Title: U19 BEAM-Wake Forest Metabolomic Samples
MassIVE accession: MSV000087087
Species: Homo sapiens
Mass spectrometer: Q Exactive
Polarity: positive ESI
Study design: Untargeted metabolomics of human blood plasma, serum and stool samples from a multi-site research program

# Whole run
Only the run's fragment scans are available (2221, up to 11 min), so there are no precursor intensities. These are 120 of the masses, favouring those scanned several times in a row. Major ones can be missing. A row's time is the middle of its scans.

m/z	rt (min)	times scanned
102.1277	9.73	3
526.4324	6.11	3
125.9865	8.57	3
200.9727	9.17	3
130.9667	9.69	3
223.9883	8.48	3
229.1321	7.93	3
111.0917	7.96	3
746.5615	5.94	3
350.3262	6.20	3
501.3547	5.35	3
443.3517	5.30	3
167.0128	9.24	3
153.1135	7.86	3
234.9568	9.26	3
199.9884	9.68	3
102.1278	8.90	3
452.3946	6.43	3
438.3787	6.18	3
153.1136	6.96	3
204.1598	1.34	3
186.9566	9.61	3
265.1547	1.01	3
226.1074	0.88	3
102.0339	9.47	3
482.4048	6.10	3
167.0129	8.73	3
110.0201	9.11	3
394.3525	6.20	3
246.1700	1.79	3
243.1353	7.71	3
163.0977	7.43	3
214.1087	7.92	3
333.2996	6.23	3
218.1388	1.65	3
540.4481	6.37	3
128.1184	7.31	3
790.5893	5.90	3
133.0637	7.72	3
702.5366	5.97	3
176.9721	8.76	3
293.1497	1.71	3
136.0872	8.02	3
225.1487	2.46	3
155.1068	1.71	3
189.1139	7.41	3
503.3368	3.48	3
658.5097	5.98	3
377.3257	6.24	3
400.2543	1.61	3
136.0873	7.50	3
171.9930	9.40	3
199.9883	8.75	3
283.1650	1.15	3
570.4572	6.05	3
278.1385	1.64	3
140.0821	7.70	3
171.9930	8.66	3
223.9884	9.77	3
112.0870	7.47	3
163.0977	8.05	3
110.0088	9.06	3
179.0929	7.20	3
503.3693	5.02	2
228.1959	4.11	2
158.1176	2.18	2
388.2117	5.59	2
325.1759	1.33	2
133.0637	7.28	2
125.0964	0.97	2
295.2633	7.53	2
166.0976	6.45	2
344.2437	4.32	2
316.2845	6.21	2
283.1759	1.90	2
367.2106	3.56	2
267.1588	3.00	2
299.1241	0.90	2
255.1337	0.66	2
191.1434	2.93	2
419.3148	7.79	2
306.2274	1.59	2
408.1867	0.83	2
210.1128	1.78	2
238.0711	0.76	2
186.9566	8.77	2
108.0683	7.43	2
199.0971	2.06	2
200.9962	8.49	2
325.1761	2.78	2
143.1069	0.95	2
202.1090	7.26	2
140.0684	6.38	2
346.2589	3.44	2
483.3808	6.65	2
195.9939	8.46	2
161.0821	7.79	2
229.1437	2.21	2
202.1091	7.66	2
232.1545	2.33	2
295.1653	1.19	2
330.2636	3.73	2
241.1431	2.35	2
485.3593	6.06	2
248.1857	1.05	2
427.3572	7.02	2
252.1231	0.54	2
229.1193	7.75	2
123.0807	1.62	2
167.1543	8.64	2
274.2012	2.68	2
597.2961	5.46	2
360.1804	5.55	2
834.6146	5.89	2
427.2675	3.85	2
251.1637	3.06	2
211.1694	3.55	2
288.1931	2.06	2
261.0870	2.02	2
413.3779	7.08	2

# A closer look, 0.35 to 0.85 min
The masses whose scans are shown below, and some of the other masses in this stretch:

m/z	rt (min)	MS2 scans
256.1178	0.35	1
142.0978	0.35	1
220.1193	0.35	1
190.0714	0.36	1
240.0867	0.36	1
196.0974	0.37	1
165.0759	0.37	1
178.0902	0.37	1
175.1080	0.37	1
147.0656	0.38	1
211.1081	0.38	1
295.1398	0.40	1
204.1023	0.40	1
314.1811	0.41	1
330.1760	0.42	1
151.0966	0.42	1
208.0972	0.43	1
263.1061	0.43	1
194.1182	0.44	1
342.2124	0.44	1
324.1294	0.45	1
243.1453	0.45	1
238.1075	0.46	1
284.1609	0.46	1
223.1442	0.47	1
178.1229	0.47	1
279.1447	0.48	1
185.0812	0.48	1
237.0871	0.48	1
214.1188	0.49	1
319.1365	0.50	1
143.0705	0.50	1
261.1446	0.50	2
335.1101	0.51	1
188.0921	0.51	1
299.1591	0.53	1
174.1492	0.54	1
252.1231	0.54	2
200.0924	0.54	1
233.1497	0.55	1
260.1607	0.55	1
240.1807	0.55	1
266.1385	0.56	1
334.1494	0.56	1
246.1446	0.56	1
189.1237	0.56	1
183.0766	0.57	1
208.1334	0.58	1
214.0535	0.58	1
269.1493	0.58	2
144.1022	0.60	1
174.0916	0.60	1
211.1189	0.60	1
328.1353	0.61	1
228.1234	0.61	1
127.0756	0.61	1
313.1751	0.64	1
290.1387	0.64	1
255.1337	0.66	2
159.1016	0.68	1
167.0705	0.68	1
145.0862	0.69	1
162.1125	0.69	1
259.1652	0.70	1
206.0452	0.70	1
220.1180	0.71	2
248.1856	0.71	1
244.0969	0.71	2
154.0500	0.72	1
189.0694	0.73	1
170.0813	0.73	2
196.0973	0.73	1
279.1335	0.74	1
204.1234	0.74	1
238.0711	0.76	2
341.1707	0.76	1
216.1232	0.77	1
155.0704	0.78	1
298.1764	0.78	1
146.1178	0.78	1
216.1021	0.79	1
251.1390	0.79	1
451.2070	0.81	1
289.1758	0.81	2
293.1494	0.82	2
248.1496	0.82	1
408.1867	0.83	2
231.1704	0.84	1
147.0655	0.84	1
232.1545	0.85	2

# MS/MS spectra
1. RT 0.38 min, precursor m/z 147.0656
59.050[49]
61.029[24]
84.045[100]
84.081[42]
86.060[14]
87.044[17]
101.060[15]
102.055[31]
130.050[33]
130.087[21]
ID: Precursor loses CH2O2 to 101.060, C2H4O2 to 87.044. By mass alone: 102.055 C4H8NO2+, 101.060 C5H9O2+, 87.044 C4H7O2+, 86.060 C4H8NO+, 84.081 C5H10N+, 84.045 C4H6NO+, 61.029 C2H5O2+, 59.050 C3H7O+. Formula: undetermined. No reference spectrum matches.

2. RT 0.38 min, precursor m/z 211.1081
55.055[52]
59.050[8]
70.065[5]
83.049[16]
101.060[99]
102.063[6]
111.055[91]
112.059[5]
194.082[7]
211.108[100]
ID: The ion is C10H15N2O3+.
Peak assignments:
  211.108 = C10H15N2O3+ precursor
  194.082 = C10H12NO3+ loss of NH3
  111.055 = C5H7N2O+ loss of C5H8O2
  101.060 = C5H9O2+ loss of C5H6N2O
  83.049 = C5H7O+ loss of C5H8N2O2
  70.065 = C4H8N+ loss of C6H7NO3
  59.050 = C3H7O+ loss of C7H8N2O2
  55.055 = C4H7+ loss of C6H8N2O3

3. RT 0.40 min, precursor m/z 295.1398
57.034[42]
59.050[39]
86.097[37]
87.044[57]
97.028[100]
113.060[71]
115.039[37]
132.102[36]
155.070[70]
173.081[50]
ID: Formula candidates: C13H19N4O4+, score 0.53. Top candidate: [M+H]+ of C13H18N4O4. Under C13H19N4O4+: assigned product ions: 173.081 C8H13O4+, 155.070 C8H11O3+, 132.102 C6H14NO2+, 115.039 C5H7O3+, 113.060 C6H9O2+, 97.028 C5H5O2+, 87.044 C4H7O2+, 86.097 C5H12N+, 59.050 C3H7O+, 57.034 C3H5O+. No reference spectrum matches.

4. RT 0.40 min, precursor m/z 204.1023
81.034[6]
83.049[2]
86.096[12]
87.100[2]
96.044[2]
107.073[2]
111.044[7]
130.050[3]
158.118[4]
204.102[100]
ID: Ion formula probably C12H14NO2+.
Ranked candidates for C12H13NO2 [M+H]+:
  [5-(anilinomethyl)furan-2-yl]methanol, OCc1ccc(CNc2ccccc2)o1 (0.19)
  something else (0.81)
Peak assignments:
  204.102 = C12H14NO2+ precursor
  111.044 = C6H7O2+ loss of C6H7N
  107.073 = C7H9N+•
  96.044 = C5H6NO+ loss of C7H8O
  83.049 = C5H7O+ loss of C7H7NO
  81.034 = C5H5O+ loss of C7H9NO

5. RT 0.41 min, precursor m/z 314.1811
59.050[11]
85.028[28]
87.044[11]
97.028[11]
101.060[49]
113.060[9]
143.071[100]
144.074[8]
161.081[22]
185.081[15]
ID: Likely formula C12H24O8 ([M+NH4]+, ion C12H28NO8+).
Peak assignments:
  185.081 = C9H13O4+
  161.081 = C7H13O4+
  143.071 = C7H11O3+
  113.060 = C6H9O2+
  101.060 = C5H9O2+
  97.028 = C5H5O2+
  87.044 = C4H7O2+
  85.028 = C4H5O2+
  59.050 = C3H7O+

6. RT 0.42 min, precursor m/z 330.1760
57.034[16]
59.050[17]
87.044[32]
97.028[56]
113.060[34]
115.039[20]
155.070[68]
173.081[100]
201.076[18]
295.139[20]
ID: Likely formula C12H24O9 ([M+NH4]+, ion C12H28NO9+).
Peak assignments:
  295.139 = C12H23O8+ loss of H2O + NH3
  201.076 = C9H13O5+
  173.081 = C8H13O4+
  155.070 = C8H11O3+
  115.039 = C5H7O3+
  113.060 = C6H9O2+
  97.028 = C5H5O2+
  87.044 = C4H7O2+
  59.050 = C3H7O+
  57.034 = C3H5O+

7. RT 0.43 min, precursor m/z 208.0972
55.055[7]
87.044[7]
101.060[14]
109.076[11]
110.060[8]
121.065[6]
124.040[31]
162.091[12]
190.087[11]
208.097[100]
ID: The ion is C11H14NO3+.
Peak assignments:
  208.097 = C11H14NO3+ precursor
  190.087 = C11H12NO2+ loss of H2O
  162.091 = C10H12NO+ loss of CH2O2
  124.040 = C6H6NO2+ loss of C5H8O
  121.065 = C8H9O+ loss of C3H5NO2
  110.060 = C6H8NO+ loss of C5H6O2
  101.060 = C5H9O2+ loss of C6H5NO
  87.044 = C4H7O2+ loss of C7H7NO
  55.055 = C4H7+ loss of C7H7NO3

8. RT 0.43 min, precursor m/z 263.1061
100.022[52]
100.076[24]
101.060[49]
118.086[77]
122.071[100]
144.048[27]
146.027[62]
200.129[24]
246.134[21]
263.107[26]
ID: By mass alone: 122.071 C6H8N3+, 118.086 C5H12NO2+, 101.060 C5H9O2+, 100.076 C5H10NO+. Formula: undetermined. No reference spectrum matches.

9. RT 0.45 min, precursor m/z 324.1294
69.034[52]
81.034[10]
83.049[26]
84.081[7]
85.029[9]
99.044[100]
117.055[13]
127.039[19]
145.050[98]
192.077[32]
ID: Ion formula probably C12H22NO9+.
Peak assignments:
  145.050 = C6H9O4+ loss of C6H13NO5
  127.039 = C6H7O3+ loss of C6H15NO6
  117.055 = C5H9O3+
  99.044 = C5H7O2+
  85.029 = C4H5O2+
  83.049 = C5H7O+
  81.034 = C5H5O+
  69.034 = C4H5O+

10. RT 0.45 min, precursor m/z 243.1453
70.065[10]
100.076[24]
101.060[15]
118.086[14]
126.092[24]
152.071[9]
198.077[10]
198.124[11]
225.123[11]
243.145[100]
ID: Precursor loses CH3NO to 198.124. Formula candidates: C10H19N4O3+, score 0.82. Top candidate: [M+H]+ of C10H18N4O3. Under C10H19N4O3+: fragment formulas: 198.124 C9H16N3O2+, 152.071 C8H10NO2+, 126.092 C7H12NO+, 118.086 C5H12NO2+, 101.060 C5H9O2+, 100.076 C5H10NO+, 70.065 C4H8N+. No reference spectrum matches.

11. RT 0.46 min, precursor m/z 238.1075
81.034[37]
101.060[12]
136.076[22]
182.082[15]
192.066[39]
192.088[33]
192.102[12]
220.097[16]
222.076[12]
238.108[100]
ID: Tentatively 3-(4-hydroxyphenyl)-2-(propanoylamino)propanoic acid, CCC(=O)NC(Cc1ccc(O)cc1)C(=O)O or a related isomer (C12H15NO4, [M+H]+).
Ranked candidates for C12H15NO4 [M+H]+:
  3-(4-hydroxyphenyl)-2-(propanoylamino)propanoic acid, CCC(=O)NC(Cc1ccc(O)cc1)C(=O)O (0.42)
  something else (0.58)
Peak assignments:
  238.108 = C12H16NO4+ precursor
  222.076 = C11H12NO4+ loss of CH4
  220.097 = C12H14NO3+ loss of H2O
  192.102 = C11H14NO2+ loss of CH2O2
  192.066 = C10H10NO3+ loss of C2H6O
  182.082 = C9H12NO3+ loss of C3H4O
  136.076 = C8H10NO+ loss of C4H6O3
  101.060 = C5H9O2+ loss of C7H7NO2
  81.034 = C5H5O+ loss of C7H11NO3

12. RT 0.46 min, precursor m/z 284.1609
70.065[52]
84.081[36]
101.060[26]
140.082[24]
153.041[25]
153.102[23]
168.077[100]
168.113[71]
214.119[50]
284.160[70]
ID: Ion formula probably C13H22N3O4+.
Peak assignments:
  284.160 = C13H22N3O4+ precursor
  214.119 = C9H16N3O3+ loss of C4H6O
  168.113 = C8H14N3O+ loss of C5H8O3
  168.077 = C7H10N3O2+ loss of C6H12O2
  153.102 = C8H13N2O+ loss of C5H9NO3
  140.082 = C6H10N3O+ loss of C7H12O3
  101.060 = C5H9O2+ loss of C8H13N3O2
  84.081 = C5H10N+
  70.065 = C4H8N+

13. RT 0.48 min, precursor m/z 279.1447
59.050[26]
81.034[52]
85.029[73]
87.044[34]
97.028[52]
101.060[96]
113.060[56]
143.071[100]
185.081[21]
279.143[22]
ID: By mass alone: 143.071 C7H11O3+, 113.060 C6H9O2+, 101.060 C5H9O2+, 87.044 C4H7O2+, 85.029 C4H5O2+, 59.050 C3H7O+. Formula: undetermined. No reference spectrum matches.

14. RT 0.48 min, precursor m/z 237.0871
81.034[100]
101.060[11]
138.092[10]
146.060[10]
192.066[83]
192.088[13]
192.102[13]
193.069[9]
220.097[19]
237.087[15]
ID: Ion formula probably C11H13N2O4+.
Peak assignments:
  237.087 = C11H13N2O4+ precursor
  192.066 = C10H10NO3+ loss of CH3NO
  146.060 = C9H8NO+ loss of C2H5NO3
  138.092 = C8H12NO+ loss of C3HNO3
  101.060 = C5H9O2+ loss of C6H4N2O2
  81.034 = C5H5O+ loss of C6H8N2O3

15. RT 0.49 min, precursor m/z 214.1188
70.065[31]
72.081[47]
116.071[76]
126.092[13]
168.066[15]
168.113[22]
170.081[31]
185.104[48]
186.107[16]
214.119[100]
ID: Likely formula C9H15N3O3 ([M+H]+, ion C9H16N3O3+).
Peak assignments:
  214.119 = C9H16N3O3+ precursor
  170.081 = C8H12NO3+ loss of CH4N2
  168.113 = C8H14N3O+ loss of CH2O2
  168.066 = C8H10NO3+ loss of CH6N2
  126.092 = C7H12NO+ loss of C2H4N2O2
  116.071 = C5H10NO2+ loss of C4H6N2O
  72.081 = C4H10N+ loss of C5H6N2O3
  70.065 = C4H8N+ loss of C5H8N2O3

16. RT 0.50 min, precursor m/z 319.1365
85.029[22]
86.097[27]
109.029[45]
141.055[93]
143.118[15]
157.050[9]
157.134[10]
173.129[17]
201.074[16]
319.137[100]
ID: By mass alone: 173.129 C8H17N2O2+, 157.134 C8H17N2O+, 143.118 C7H15N2O+, 141.055 C7H9O3+, 109.029 C6H5O2+, 86.097 C5H12N+, 85.029 C4H5O2+. Formula: undetermined. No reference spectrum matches.

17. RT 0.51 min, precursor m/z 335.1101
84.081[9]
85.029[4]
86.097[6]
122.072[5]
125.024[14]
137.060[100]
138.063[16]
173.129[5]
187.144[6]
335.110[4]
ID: By mass alone: 173.129 C8H17N2O2+, 137.060 C8H9O2+, 125.024 C6H5O3+, 122.072 C6H8N3+, 86.097 C5H12N+, 84.081 C5H10N+. Formula candidates: C13H15N6O5+, score 0.18; C13H23N2O4S2+, score 0.08. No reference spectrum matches.

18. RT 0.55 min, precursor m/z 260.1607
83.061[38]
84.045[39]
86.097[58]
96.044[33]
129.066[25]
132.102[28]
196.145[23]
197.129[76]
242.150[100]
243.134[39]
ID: Likely formula C11H21N3O4 ([M+H]+, ion C11H22N3O4+).
Ranked candidates for C11H21N3O4 [M+H]+:
  Gln-Ile, CCC(C)C(NC(=O)C(N)CCC(N)=O)C(=O)O (0.10)
  Gln-Leu, CC(C)CC(NC(=O)C(N)CCC(N)=O)C(=O)O (0.06)
  something else (0.84)
Peak assignments:
  243.134 = C11H19N2O4+ loss of NH3
  242.150 = C11H20N3O3+ loss of H2O
  197.129 = C10H17N2O2+ loss of CH5NO2
  196.145 = C10H18N3O+ loss of CH2O2 + H2O
  132.102 = C6H14NO2+ loss of C5H8N2O2
  129.066 = C5H9N2O2+ loss of C6H13NO2
  96.044 = C5H6NO+ loss of C6H16N2O3
  86.097 = C5H12N+ loss of C6H10N2O4
  84.045 = C4H6NO+ loss of C7H16N2O3
  83.061 = C4H7N2+ loss of C7H15NO4

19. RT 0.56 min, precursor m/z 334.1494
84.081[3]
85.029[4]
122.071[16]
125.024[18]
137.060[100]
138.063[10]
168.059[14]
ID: Likely formula C14H20O8 ([M+NH4]+, ion C14H24NO8+).
Ranked candidates for C14H20O8 [M+NH4]+:
  vanilloloside, COc1cc(CO)ccc1OC1OC(CO)C(O)C(O)C1O (0.15)
  something else (0.85)
Peak assignments:
  137.060 = C8H9O2+ loss of C6H15NO6
  125.024 = C6H5O3+

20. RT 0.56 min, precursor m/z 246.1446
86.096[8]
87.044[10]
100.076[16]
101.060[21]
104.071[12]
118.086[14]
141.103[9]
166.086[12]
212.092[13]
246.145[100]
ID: Likely formula C10H19N3O4 ([M+H]+, ion C10H20N3O4+).
Ranked candidates for C10H19N3O4 [M+H]+:
  Asparaginyl-Isoleucine, CCC(C)C(NC(=O)C(N)CC(N)=O)C(=O)O (0.06)
  Asn-Leu, CC(C)CC(NC(=O)C(N)CC(N)=O)C(=O)O (0.05)
  something else (0.89)
Peak assignments:
  246.145 = C10H20N3O4+ precursor
  166.086 = C9H12NO2+
  141.103 = C7H13N2O+ loss of C3H7NO3
  118.086 = C5H12NO2+ loss of C5H8N2O2
  104.071 = C4H10NO2+ loss of C6H10N2O2
  101.060 = C5H9O2+ loss of C5H11N3O2
  100.076 = C5H10NO+ loss of C5H10N2O3
  87.044 = C4H7O2+ loss of C6H13N3O2
  86.096 = C5H12N+ loss of C5H8N2O4

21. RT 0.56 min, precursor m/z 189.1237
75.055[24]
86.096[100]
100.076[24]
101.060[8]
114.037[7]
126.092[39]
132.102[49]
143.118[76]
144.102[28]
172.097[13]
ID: The ion is C8H17N2O3+. Likely class: Carboxylic acids and derivatives.
Peak assignments:
  172.097 = C8H14NO3+ loss of NH3
  144.102 = C7H14NO2+ loss of CH3NO
  143.118 = C7H15N2O+ loss of CH2O2
  132.102 = C6H14NO2+ loss of C2H3NO
  126.092 = C7H12NO+ loss of CH5NO2
  101.060 = C5H9O2+ loss of C3H8N2O
  100.076 = C5H10NO+ loss of C3H7NO2
  86.096 = C5H12N+ loss of C3H5NO3
  75.055 = C2H7N2O+ loss of C6H10O2

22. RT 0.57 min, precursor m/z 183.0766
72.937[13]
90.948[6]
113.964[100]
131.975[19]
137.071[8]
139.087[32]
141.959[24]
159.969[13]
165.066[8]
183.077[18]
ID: Ion formula probably C8H11N2O3+. This ion alone may not settle the call. Some main peaks are unassigned, so the spectrum may be mixed.

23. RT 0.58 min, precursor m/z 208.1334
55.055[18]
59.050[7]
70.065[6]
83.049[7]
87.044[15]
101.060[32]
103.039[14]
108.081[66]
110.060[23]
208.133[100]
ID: The ion is C12H18NO2+.
Peak assignments:
  208.133 = C12H18NO2+ precursor
  110.060 = C6H8NO+ loss of C6H10O
  108.081 = C7H10N+ loss of C5H8O2
  101.060 = C5H9O2+ loss of C7H9N
  87.044 = C4H7O2+ loss of C8H11N
  83.049 = C5H7O+ loss of C7H11NO
  70.065 = C4H8N+ loss of C8H10O2
  59.050 = C3H7O+ loss of C9H11NO
  55.055 = C4H7+ loss of C8H11NO2

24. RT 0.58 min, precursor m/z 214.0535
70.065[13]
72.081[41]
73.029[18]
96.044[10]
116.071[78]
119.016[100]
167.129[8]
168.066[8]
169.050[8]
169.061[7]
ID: Ion formula probably C9H12NO3S+.
Peak assignments:
  168.066 = C8H10NO3+ loss of CH2S
  119.016 = C4H7O2S+ loss of C5H5NO
  116.071 = C5H10NO2+ loss of C4H2OS
  96.044 = C5H6NO+ loss of C4H6O2S
  73.029 = C3H5O2+ loss of C6H7NOS
  70.065 = C4H8N+ loss of C5H4O3S

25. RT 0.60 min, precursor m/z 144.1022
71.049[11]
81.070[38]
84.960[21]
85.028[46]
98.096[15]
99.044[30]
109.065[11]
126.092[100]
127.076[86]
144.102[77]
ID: The ion is C7H14NO2+.
Peak assignments:
  144.102 = C7H14NO2+ precursor
  127.076 = C7H11O2+ loss of NH3
  126.092 = C7H12NO+ loss of H2O
  109.065 = C7H9O+ loss of H2O + NH3
  99.044 = C5H7O2+ loss of C2H7N
  98.096 = C6H12N+ loss of CH2O2
  85.028 = C4H5O2+ loss of C3H9N
  81.070 = C6H9+ loss of CH5NO2
  71.049 = C4H7O+ loss of C3H7NO

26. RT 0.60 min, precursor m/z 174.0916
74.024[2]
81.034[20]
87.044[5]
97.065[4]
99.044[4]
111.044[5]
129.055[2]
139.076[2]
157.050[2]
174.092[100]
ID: The ion is C11H12NO+.
Peak assignments:
  174.092 = C11H12NO+ precursor
  97.065 = C6H9O+ loss of C5H3N
  81.034 = C5H5O+ loss of C6H7N

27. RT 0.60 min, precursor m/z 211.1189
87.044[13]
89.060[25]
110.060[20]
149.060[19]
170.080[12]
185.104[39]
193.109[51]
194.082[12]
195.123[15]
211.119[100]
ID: Likely formula C9H14N4O2 ([M+H]+, ion C9H15N4O2+).
Peak assignments:
  211.119 = C9H15N4O2+ precursor
  193.109 = C9H13N4O+ loss of H2O
  185.104 = C7H13N4O2+ loss of C2H2
  170.080 = C6H10N4O2+•
  110.060 = C6H8NO+ loss of C3H7N3O
  87.044 = C4H7O2+ loss of C5H8N4

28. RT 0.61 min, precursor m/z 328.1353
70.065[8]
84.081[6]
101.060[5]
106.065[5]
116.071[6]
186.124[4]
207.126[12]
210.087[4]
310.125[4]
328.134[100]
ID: Precursor loses H2O to 310.125. By mass alone: 116.071 C5H10NO2+, 106.065 C7H8N+, 101.060 C5H9O2+, 84.081 C5H10N+, 70.065 C4H8N+. Formula: undetermined. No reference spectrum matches.

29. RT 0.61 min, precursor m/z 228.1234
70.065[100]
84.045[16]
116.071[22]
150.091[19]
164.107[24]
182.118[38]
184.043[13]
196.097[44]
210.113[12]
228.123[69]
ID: Likely formula C11H17NO4 ([M+H]+, ion C11H18NO4+).
Peak assignments:
  228.123 = C11H18NO4+ precursor
  210.113 = C11H16NO3+ loss of H2O
  196.097 = C10H14NO3+ loss of CH4O
  182.118 = C10H16NO2+ loss of CH2O2
  164.107 = C10H14NO+ loss of CH2O2 + H2O
  150.091 = C9H12NO+ loss of C2H6O3
  116.071 = C5H10NO2+ loss of C6H8O2
  84.045 = C4H6NO+ loss of C7H12O3
  70.065 = C4H8N+ loss of C7H10O4

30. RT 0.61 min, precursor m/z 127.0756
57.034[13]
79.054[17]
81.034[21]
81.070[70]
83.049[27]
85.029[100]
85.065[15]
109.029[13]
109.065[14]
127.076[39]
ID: The ion is C7H11O2+.
Peak assignments:
  127.076 = C7H11O2+ precursor
  109.065 = C7H9O+ loss of H2O
  85.065 = C5H9O+ loss of C2H2O
  85.029 = C4H5O2+ loss of C3H6
  83.049 = C5H7O+ loss of C2H4O
  81.070 = C6H9+ loss of CH2O2
  81.034 = C5H5O+ loss of C2H6O
  79.054 = C6H7+ loss of CH4O2
  57.034 = C3H5O+ loss of C4H6O

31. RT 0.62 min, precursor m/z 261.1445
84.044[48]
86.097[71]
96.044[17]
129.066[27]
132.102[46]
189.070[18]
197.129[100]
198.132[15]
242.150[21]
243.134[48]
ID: Likely formula C11H20N2O5 ([M+H]+, ion C11H21N2O5+). Likely class: Carboxylic acids and derivatives.
Ranked candidates for C11H20N2O5 [M+H]+:
  glutamylisoleucine, CCC(C)C(NC(=O)C(N)CCC(=O)O)C(=O)O (0.43)
  Glu-Leu, CC(C)CC(NC(=O)C(N)CCC(=O)O)C(=O)O (0.03)
  gamma-Glu-Ile, CCC(C)C(NC(=O)CCC(N)C(=O)O)C(=O)O (0.03)
  something else (0.51)
Peak assignments:
  243.134 = C11H19N2O4+ loss of H2O
  197.129 = C10H17N2O2+ loss of CH2O2 + H2O
  132.102 = C6H14NO2+ loss of C5H7NO3
  129.066 = C5H9N2O2+ loss of C6H12O3
  96.044 = C5H6NO+ loss of C6H15NO4
  86.097 = C5H12N+ loss of C6H9NO5
  84.044 = C4H6NO+ loss of C7H15NO4

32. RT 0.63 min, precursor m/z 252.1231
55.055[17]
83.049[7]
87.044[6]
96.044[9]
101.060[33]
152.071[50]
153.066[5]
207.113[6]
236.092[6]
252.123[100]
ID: The ion is C13H18NO4+.
Peak assignments:
  252.123 = C13H18NO4+ precursor
  236.092 = C12H14NO4+ loss of CH4
  152.071 = C8H10NO2+ loss of C5H8O2
  101.060 = C5H9O2+ loss of C8H9NO2
  96.044 = C5H6NO+ loss of C8H12O3
  87.044 = C4H7O2+ loss of C9H11NO2
  83.049 = C5H7O+ loss of C8H11NO3
  55.055 = C4H7+ loss of C9H11NO4

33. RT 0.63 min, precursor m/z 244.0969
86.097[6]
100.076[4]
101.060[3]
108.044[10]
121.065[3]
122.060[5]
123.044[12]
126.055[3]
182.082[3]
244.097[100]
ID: Ion formula probably C14H14NO3+.
Peak assignments:
  244.097 = C14H14NO3+ precursor
  126.055 = C6H8NO2+ loss of C8H6O
  123.044 = C7H7O2+ loss of C7H7NO
  122.060 = C7H8NO+ loss of C7H6O2
  121.065 = C8H9O+ loss of C6H5NO2
  108.044 = C6H6NO+ loss of C8H8O2
  101.060 = C5H9O2+ loss of C9H5NO

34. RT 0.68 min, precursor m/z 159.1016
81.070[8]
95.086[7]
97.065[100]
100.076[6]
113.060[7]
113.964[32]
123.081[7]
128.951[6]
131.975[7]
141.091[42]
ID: Likely formula C8H14O3 ([M+H]+, ion C8H15O3+).
Peak assignments:
  141.091 = C8H13O2+ loss of H2O
  123.081 = C8H11O+ loss of 2 H2O
  113.060 = C6H9O2+ loss of C2H6O
  97.065 = C6H9O+ loss of C2H6O2
  95.086 = C7H11+ loss of CH2O2 + H2O
  81.070 = C6H9+ loss of C2H6O3

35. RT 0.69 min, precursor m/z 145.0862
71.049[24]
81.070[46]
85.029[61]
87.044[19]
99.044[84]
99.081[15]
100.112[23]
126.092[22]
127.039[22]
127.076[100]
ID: Likely formula C7H12O3 ([M+H]+, ion C7H13O3+).
Ranked candidates for C7H12O3 [M+H]+:
  3-(oxolan-2-yl)propanoic acid, O=C(O)CCC1CCCO1 (0.06)
  5-(2-hydroxypropyl)oxolan-2-one, CC(O)CC1CCC(=O)O1 (0.04)
  something else (0.90)
Peak assignments:
  127.076 = C7H11O2+ loss of H2O
  99.081 = C6H11O+ loss of CH2O2
  99.044 = C5H7O2+ loss of C2H6O
  87.044 = C4H7O2+ loss of C3H6O
  85.029 = C4H5O2+ loss of C3H8O
  81.070 = C6H9+ loss of CH2O2 + H2O
  71.049 = C4H7O+ loss of C3H6O2

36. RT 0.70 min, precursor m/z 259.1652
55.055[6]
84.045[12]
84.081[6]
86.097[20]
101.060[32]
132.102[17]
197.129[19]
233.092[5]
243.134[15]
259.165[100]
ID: The ion is C12H23N2O4+. Likely class: Carboxylic acids and derivatives.
Peak assignments:
  259.165 = C12H23N2O4+ precursor
  243.134 = C11H19N2O4+ loss of CH4
  197.129 = C10H17N2O2+ loss of C2H6O2
  132.102 = C6H14NO2+ loss of C6H9NO2
  101.060 = C5H9O2+ loss of C7H14N2O2
  86.097 = C5H12N+ loss of C7H11NO4
  84.081 = C5H10N+ loss of C7H13NO4
  84.045 = C4H6NO+ loss of C8H17NO3
  55.055 = C4H7+

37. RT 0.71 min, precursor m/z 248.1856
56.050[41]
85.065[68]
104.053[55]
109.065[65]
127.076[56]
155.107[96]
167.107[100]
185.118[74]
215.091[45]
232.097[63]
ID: The ion is C12H26NO4+.
Peak assignments:
  185.118 = C10H17O3+
  167.107 = C10H15O2+
  155.107 = C9H15O2+
  127.076 = C7H11O2+
  109.065 = C7H9O+
  85.065 = C5H9O+ loss of C7H17NO3

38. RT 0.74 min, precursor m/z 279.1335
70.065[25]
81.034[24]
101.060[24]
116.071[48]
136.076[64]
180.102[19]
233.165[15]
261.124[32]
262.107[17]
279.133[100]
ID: Likely formula C14H18N2O4 ([M+H]+, ion C14H19N2O4+).
Ranked candidates for C14H18N2O4 [M+H]+:
  tyrosyl-proline, NC(Cc1ccc(O)cc1)C(=O)N1CCCC1C(=O)O (0.19)
  something else (0.81)
Peak assignments:
  279.133 = C14H19N2O4+ precursor
  262.107 = C14H16NO4+ loss of NH3
  261.124 = C14H17N2O3+ loss of H2O
  180.102 = C10H14NO2+ loss of C4H5NO2
  136.076 = C8H10NO+ loss of C6H9NO3
  116.071 = C5H10NO2+ loss of C9H9NO2
  101.060 = C5H9O2+ loss of C9H10N2O2
  81.034 = C5H5O+ loss of C9H14N2O3
  70.065 = C4H8N+

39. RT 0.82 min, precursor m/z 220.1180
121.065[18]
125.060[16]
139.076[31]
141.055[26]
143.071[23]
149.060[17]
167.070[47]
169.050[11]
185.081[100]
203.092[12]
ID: The ion is C9H18NO5+.
Peak assignments:
  203.092 = C9H15O5+ loss of NH3
  185.081 = C9H13O4+ loss of H2O + NH3
  167.070 = C9H11O3+ loss of 2 H2O + NH3
  149.060 = C9H9O2+
  143.071 = C7H11O3+ loss of C2H7NO2
  141.055 = C7H9O3+
  139.076 = C8H11O2+
  125.060 = C7H9O2+
  121.065 = C8H9O+

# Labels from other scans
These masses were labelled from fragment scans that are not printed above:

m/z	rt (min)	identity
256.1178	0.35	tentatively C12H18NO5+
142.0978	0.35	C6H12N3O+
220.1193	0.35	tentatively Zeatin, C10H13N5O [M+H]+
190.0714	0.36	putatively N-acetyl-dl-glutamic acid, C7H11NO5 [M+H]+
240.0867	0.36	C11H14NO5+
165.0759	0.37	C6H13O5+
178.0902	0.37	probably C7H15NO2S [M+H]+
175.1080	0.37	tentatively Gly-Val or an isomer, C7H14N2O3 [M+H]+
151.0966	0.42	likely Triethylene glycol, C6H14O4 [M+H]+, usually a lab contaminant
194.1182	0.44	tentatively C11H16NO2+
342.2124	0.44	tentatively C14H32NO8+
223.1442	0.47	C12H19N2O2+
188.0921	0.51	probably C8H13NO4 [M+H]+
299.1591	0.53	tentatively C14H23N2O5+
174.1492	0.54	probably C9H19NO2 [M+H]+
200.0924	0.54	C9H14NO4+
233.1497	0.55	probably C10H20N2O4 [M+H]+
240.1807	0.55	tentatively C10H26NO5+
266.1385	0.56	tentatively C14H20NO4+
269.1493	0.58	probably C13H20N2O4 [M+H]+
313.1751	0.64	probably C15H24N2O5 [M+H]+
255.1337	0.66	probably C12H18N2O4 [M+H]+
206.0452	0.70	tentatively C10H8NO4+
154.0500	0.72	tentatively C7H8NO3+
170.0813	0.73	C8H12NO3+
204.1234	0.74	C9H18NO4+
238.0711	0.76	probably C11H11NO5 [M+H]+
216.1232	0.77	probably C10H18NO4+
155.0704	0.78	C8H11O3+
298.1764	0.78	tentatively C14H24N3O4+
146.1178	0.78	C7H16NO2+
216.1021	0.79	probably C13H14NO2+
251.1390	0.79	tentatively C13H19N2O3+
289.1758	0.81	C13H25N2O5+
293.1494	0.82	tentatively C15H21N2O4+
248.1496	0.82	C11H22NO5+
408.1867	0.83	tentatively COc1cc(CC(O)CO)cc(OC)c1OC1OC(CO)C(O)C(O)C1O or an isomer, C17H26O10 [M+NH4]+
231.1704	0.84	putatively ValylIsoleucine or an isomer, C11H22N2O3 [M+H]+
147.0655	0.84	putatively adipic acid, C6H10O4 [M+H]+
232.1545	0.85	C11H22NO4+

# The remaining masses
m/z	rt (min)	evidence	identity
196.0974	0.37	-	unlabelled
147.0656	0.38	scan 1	unlabelled
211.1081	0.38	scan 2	C10H15N2O3+
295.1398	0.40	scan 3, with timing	probably [M+H-H2O]+ of the molecule that gives 330.1760 (C12H24O9)
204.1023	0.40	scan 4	tentatively C12H14NO2+
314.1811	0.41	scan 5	probably C12H24O8 [M+NH4]+
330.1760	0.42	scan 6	probably C12H24O9 [M+NH4]+
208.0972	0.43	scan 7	C11H14NO3+
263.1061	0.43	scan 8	unlabelled
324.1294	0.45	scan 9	tentatively C12H22NO9+
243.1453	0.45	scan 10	unlabelled
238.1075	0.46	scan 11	tentatively 3-(4-hydroxyphenyl)-2-(propanoylamino)propanoic acid or an isomer, C12H15NO4 [M+H]+
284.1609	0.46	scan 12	tentatively C13H22N3O4+
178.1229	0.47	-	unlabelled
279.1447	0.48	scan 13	unlabelled
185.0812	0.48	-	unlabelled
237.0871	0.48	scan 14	tentatively C11H13N2O4+
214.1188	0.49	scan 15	probably C9H15N3O3 [M+H]+
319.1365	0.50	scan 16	unlabelled
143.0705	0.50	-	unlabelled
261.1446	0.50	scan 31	probably C11H20N2O5 [M+H]+
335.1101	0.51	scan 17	unlabelled
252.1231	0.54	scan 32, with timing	probably [M+H-NH3]+ of the molecule that gives 269.1493 (C13H20N2O4)
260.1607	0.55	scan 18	probably C11H21N3O4 [M+H]+
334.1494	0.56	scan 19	probably C14H20O8 [M+NH4]+
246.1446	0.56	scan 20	probably C10H19N3O4 [M+H]+
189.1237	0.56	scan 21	C8H17N2O3+
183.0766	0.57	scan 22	tentatively C8H11N2O3+ (the spectrum may be mixed)
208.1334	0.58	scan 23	C12H18NO2+
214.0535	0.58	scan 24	tentatively C9H12NO3S+
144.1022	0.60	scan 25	C7H14NO2+
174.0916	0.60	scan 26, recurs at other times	C11H12NO+ (perhaps background, or a peak's tail)
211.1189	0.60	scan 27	probably C9H14N4O2 [M+H]+
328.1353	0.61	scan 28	unlabelled
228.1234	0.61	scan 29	probably C11H17NO4 [M+H]+
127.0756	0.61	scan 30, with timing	probably [M+H-H2O]+ of the molecule that gives 145.0862 (C7H12O3)
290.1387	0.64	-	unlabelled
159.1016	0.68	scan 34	probably C8H14O3 [M+H]+
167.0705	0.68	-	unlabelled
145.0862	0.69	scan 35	probably C7H12O3 [M+H]+
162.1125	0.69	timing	probably [M+NH4]+ of the molecule that gives 145.0862 (C7H12O3)
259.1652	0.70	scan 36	C12H23N2O4+
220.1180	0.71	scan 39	C9H18NO5+
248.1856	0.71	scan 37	C12H26NO4+
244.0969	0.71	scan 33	tentatively C14H14NO3+
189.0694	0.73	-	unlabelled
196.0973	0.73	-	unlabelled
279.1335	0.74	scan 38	probably C14H18N2O4 [M+H]+
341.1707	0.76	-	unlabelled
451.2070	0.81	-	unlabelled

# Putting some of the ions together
- At 0.42 min, 2 masses probably come from one molecule, C12H24O9: 330.1760 [M+NH4]+ and 295.1398 [M+H-H2O]+.
- At 0.58 min, 2 masses probably come from one molecule, C13H20N2O4: 269.1493 [M+H]+ and 252.1231 [M+H-NH3]+.
- At 0.69 min, 3 masses probably come from one molecule, C7H12O3: 145.0862 [M+H]+, 162.1125 [M+NH4]+ and 127.0756 [M+H-H2O]+.